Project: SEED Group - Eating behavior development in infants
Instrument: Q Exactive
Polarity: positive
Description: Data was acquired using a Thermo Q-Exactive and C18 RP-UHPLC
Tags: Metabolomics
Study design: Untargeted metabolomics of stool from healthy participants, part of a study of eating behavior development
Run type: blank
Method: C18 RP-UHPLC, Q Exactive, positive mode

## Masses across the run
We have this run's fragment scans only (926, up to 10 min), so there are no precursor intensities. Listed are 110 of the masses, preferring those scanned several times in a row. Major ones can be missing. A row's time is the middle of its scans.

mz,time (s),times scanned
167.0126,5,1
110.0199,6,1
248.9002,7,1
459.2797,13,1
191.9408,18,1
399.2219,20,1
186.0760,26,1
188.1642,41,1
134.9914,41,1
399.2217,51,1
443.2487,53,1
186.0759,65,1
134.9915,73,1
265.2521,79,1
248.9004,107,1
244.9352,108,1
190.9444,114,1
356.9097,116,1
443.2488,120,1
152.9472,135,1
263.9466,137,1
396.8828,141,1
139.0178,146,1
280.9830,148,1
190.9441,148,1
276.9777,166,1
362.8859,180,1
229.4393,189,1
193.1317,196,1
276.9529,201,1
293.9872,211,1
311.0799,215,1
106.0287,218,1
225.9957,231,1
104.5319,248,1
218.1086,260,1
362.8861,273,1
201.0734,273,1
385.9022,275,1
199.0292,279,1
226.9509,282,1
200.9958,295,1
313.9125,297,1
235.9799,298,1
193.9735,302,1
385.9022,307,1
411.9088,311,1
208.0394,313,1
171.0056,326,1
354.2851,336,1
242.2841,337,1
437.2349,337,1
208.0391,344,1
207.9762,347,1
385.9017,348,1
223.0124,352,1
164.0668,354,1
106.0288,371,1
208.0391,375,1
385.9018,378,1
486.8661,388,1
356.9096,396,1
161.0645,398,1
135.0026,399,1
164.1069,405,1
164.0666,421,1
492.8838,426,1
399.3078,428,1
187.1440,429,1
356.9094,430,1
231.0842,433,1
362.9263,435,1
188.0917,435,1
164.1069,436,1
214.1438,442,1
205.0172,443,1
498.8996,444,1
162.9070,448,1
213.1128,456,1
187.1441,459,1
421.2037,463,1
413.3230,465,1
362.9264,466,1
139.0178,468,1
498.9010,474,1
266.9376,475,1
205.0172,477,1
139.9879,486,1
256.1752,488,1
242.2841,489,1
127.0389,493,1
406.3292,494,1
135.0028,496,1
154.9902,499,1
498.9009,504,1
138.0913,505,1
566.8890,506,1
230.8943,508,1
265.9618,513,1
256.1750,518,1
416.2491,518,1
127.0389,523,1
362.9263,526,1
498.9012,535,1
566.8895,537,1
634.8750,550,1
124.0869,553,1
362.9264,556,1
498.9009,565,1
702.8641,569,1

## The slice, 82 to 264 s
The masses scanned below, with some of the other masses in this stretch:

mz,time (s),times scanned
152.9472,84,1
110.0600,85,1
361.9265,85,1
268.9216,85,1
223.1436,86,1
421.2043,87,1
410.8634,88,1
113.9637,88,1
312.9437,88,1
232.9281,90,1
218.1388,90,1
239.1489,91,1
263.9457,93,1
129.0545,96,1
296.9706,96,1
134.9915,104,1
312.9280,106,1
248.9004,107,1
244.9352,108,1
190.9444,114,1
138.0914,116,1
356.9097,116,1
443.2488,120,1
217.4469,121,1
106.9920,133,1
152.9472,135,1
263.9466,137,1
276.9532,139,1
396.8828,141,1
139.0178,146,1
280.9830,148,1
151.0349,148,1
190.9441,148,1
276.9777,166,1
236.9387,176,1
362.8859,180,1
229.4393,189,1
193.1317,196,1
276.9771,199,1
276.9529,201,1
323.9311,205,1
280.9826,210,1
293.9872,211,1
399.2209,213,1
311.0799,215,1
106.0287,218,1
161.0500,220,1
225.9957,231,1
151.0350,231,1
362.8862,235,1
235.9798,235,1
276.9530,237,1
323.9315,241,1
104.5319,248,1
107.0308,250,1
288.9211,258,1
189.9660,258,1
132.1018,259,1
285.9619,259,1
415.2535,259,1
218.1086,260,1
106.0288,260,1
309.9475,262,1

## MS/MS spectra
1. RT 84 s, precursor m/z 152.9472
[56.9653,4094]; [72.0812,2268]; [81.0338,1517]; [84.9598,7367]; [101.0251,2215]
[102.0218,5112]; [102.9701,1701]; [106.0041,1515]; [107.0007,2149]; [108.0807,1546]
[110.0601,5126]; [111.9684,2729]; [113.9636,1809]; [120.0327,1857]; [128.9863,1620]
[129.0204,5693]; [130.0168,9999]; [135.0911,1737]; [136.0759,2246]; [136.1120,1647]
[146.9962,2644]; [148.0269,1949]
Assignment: Not annotated.

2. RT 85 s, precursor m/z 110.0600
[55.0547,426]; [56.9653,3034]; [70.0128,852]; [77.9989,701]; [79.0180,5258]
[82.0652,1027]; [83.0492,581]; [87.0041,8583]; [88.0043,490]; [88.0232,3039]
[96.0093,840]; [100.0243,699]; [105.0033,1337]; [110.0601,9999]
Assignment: Ion formula C6H8NO+; adduct and structure open. May be an in-source fragment.

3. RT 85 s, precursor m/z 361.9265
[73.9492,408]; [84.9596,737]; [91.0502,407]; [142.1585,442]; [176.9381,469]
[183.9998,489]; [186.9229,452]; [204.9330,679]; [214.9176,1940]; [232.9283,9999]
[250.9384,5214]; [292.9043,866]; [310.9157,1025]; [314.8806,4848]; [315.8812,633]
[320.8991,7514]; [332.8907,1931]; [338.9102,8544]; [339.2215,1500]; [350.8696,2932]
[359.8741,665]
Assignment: Reads as inorganic or metal-containing ion.

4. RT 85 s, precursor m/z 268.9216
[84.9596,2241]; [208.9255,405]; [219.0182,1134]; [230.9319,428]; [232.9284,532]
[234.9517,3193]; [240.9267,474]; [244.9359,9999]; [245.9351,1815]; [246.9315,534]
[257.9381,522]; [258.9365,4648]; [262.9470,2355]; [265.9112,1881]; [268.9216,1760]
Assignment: Reads as inorganic or metal-containing ion.

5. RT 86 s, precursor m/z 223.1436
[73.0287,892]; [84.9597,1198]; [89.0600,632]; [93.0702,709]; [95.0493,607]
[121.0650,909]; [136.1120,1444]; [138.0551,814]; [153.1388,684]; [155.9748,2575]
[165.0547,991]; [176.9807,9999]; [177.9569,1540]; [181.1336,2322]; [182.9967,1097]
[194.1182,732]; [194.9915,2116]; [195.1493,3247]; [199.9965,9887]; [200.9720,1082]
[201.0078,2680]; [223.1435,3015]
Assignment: Best ion formula, uncertain: C12H19N2O2+. The call may need more than this one scan. Much of the strong signal is not assigned to this ion.

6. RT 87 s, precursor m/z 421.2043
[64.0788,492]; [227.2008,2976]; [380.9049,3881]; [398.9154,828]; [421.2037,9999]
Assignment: Ion formula C17H34NaO10+; adduct and structure open. Another ion of the same compound would help confirm this.

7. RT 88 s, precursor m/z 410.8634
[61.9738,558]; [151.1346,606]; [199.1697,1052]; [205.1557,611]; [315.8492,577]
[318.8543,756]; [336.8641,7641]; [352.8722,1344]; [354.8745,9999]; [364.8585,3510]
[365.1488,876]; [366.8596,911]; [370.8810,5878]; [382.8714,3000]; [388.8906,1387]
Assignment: Reads as inorganic or metal-containing ion.

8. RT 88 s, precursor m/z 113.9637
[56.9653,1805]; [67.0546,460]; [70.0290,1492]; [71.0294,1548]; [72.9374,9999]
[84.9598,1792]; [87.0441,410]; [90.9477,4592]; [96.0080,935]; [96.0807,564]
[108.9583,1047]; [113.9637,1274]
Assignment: Reads as iron adduct ion (FeC2H4NO+).

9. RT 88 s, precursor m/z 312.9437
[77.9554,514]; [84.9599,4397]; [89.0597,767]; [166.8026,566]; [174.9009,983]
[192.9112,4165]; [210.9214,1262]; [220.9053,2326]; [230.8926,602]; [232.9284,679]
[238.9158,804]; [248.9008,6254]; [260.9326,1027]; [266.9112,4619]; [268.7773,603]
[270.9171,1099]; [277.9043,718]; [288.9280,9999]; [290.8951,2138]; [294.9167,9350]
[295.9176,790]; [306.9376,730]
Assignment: Reads as inorganic or metal-containing ion.

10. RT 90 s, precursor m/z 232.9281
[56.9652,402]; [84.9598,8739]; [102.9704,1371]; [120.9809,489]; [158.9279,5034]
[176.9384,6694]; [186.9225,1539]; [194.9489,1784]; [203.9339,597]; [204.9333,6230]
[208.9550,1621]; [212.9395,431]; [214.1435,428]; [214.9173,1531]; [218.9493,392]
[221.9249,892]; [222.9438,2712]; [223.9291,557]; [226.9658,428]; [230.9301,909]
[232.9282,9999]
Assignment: Reads as inorganic or metal-containing ion.

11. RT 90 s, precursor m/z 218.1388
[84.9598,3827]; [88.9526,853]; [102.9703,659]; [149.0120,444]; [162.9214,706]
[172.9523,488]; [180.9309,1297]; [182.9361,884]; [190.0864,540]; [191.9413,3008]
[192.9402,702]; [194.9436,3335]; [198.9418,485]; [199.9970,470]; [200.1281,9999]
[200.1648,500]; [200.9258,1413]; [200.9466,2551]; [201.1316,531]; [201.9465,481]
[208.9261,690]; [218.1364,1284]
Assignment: Best ion formula, uncertain: C10H20NO4+.

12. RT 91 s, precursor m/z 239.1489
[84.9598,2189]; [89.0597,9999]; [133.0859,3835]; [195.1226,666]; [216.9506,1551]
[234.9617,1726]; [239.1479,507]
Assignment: Likely pentaethylene glycol, OCCOCCOCCOCCOCCO (C10H22O6, [M+H]+). Class: Organooxygen compounds.
Candidates for C10H22O6 [M+H]+, with the chance of each:
0.87 pentaethylene glycol, OCCOCCOCCOCCOCCO
0.13 none of these
Fragment ions:
239.1479 C10H23O6+ precursor
195.1226 C8H19O5+ (C2H4O lost)
133.0859 C6H13O3+ from *CCOCCOCCO
89.0597 C4H9O2+ from *CCOCCO

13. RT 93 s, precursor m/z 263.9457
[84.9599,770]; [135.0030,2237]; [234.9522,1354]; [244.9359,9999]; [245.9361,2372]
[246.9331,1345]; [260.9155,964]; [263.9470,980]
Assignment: Reads as inorganic or metal-containing ion.

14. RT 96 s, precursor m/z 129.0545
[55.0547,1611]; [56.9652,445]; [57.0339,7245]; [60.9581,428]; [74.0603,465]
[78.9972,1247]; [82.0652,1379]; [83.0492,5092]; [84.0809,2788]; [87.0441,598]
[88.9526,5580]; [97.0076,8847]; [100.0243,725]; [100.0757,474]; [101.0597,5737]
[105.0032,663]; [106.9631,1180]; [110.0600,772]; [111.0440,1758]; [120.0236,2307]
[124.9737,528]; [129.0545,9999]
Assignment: Neutral losses: H2O to 111.0440, CO to 101.0597, CH2O2 to 83.0492, C2H2O3 to 55.0547. Small ions: 111.0440 C6H7O2+, 101.0597 C5H9O2+, 87.0441 C4H7O2+, 83.0492 C5H7O+, 57.0339 C3H5O+, 55.0547 C4H7+.

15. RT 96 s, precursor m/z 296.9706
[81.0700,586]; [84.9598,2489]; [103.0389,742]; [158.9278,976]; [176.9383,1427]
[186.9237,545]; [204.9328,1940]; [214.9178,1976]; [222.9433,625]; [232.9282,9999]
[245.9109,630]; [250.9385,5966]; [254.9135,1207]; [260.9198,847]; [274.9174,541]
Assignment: Reads as inorganic or metal-containing ion.

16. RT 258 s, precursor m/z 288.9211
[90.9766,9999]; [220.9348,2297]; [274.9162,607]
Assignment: Reads as inorganic or metal-containing ion.

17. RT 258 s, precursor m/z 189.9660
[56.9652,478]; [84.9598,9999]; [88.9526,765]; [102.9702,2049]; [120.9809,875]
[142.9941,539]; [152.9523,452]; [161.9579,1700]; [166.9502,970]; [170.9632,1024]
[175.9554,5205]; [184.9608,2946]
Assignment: Reads as inorganic or metal-containing ion.

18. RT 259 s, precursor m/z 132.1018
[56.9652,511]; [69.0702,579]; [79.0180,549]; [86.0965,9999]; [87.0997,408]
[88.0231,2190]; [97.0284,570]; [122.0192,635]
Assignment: [M+H]+ of C6H13NO2; a weak lead is Leucine, CC(C)CC(N)C(=O)O or something close to it. Class: Carboxylic acids and derivatives.
Fragment ions:
86.0965 C5H12N+ (CH2O2 lost)
69.0702 C5H9+ (CH5NO2 lost)

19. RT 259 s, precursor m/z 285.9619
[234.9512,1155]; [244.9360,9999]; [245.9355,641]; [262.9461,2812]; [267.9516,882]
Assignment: Reads as inorganic or metal-containing ion.

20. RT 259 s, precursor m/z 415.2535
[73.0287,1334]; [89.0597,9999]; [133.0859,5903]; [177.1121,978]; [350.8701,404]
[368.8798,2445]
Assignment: Tentatively Nonaethylene glycol, OCCOCCOCCOCCOCCOCCOCCOCCOCCO (C18H38O10, [M+H]+). Class: Organooxygen compounds.
Candidates for C18H38O10 [M+H]+, with the chance of each:
0.60 Nonaethylene glycol, OCCOCCOCCOCCOCCOCCOCCOCCOCCO
0.40 none of these
Fragment ions:
177.1121 C8H17O4+
133.0859 C6H13O3+
89.0597 C4H9O2+
73.0287 C3H5O2+

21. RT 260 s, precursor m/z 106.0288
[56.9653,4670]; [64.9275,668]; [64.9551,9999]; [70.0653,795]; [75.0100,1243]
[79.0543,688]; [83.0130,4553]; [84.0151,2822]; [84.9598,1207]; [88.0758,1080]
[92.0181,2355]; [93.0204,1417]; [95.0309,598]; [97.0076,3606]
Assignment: Unknown.

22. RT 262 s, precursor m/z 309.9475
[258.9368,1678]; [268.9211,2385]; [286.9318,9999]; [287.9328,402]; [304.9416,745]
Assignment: Reads as inorganic or metal-containing ion.

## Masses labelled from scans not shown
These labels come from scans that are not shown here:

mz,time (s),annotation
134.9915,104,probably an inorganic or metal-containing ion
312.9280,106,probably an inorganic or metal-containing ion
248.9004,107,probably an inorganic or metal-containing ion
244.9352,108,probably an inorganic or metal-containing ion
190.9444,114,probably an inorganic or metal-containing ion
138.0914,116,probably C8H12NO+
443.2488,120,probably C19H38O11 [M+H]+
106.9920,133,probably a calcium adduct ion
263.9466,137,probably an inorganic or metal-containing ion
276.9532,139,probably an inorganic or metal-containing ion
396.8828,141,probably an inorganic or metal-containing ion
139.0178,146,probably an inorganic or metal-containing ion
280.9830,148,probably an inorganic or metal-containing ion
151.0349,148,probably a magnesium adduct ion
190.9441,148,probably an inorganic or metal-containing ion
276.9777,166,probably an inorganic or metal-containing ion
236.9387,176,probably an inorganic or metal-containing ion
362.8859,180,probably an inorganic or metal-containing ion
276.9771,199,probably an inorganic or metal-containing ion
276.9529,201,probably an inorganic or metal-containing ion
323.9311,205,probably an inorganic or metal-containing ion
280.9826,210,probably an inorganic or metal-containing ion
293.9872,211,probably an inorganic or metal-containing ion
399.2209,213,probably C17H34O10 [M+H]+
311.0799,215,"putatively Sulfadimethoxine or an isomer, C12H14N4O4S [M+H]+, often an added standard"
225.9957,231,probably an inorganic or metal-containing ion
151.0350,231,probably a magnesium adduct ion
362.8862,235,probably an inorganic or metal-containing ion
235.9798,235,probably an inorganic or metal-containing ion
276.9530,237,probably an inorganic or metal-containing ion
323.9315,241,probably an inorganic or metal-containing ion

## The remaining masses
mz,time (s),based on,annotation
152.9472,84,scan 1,not assigned
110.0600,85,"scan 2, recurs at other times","probably C6H8NO+ (perhaps background, or a peak's tail)"
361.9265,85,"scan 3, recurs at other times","probably an inorganic or metal-containing ion (perhaps background, or a peak's tail)"
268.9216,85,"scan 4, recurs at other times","probably an inorganic or metal-containing ion (perhaps background, or a peak's tail)"
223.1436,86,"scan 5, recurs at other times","tentatively C12H19N2O2+ (the spectrum may be mixed) (perhaps background, or a peak's tail)"
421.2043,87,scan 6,probably C17H34NaO10+
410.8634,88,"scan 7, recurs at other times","probably an inorganic or metal-containing ion (perhaps background, or a peak's tail)"
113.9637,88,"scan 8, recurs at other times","probably an iron adduct ion (perhaps background, or a peak's tail)"
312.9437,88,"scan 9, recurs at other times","probably an inorganic or metal-containing ion (perhaps background, or a peak's tail)"
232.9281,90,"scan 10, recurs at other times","probably an inorganic or metal-containing ion (perhaps background, or a peak's tail)"
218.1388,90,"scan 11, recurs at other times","tentatively C10H20NO4+ (perhaps background, or a peak's tail)"
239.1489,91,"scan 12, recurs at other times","likely pentaethylene glycol, C10H22O6 [M+H]+, usually a lab contaminant (perhaps background, or a peak's tail)"
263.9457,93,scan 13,probably an inorganic or metal-containing ion
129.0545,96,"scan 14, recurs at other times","not assigned (perhaps background, or a peak's tail)"
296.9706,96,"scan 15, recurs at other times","probably an inorganic or metal-containing ion (perhaps background, or a peak's tail)"
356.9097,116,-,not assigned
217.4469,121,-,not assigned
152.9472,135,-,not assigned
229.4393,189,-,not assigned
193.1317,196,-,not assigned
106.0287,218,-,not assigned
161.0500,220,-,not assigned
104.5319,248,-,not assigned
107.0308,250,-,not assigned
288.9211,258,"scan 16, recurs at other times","probably an inorganic or metal-containing ion (perhaps background, or a peak's tail)"
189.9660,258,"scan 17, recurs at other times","probably an inorganic or metal-containing ion (perhaps background, or a peak's tail)"
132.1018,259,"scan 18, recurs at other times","tentatively Leucine or an isomer, C6H13NO2 [M+H]+ (perhaps background, or a peak's tail)"
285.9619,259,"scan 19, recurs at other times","probably an inorganic or metal-containing ion (perhaps background, or a peak's tail)"
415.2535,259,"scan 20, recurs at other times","tentatively Nonaethylene glycol, C18H38O10 [M+H]+, usually a lab contaminant (perhaps background, or a peak's tail)"
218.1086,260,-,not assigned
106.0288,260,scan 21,not assigned
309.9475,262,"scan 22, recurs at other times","probably an inorganic or metal-containing ion (perhaps background, or a peak's tail)"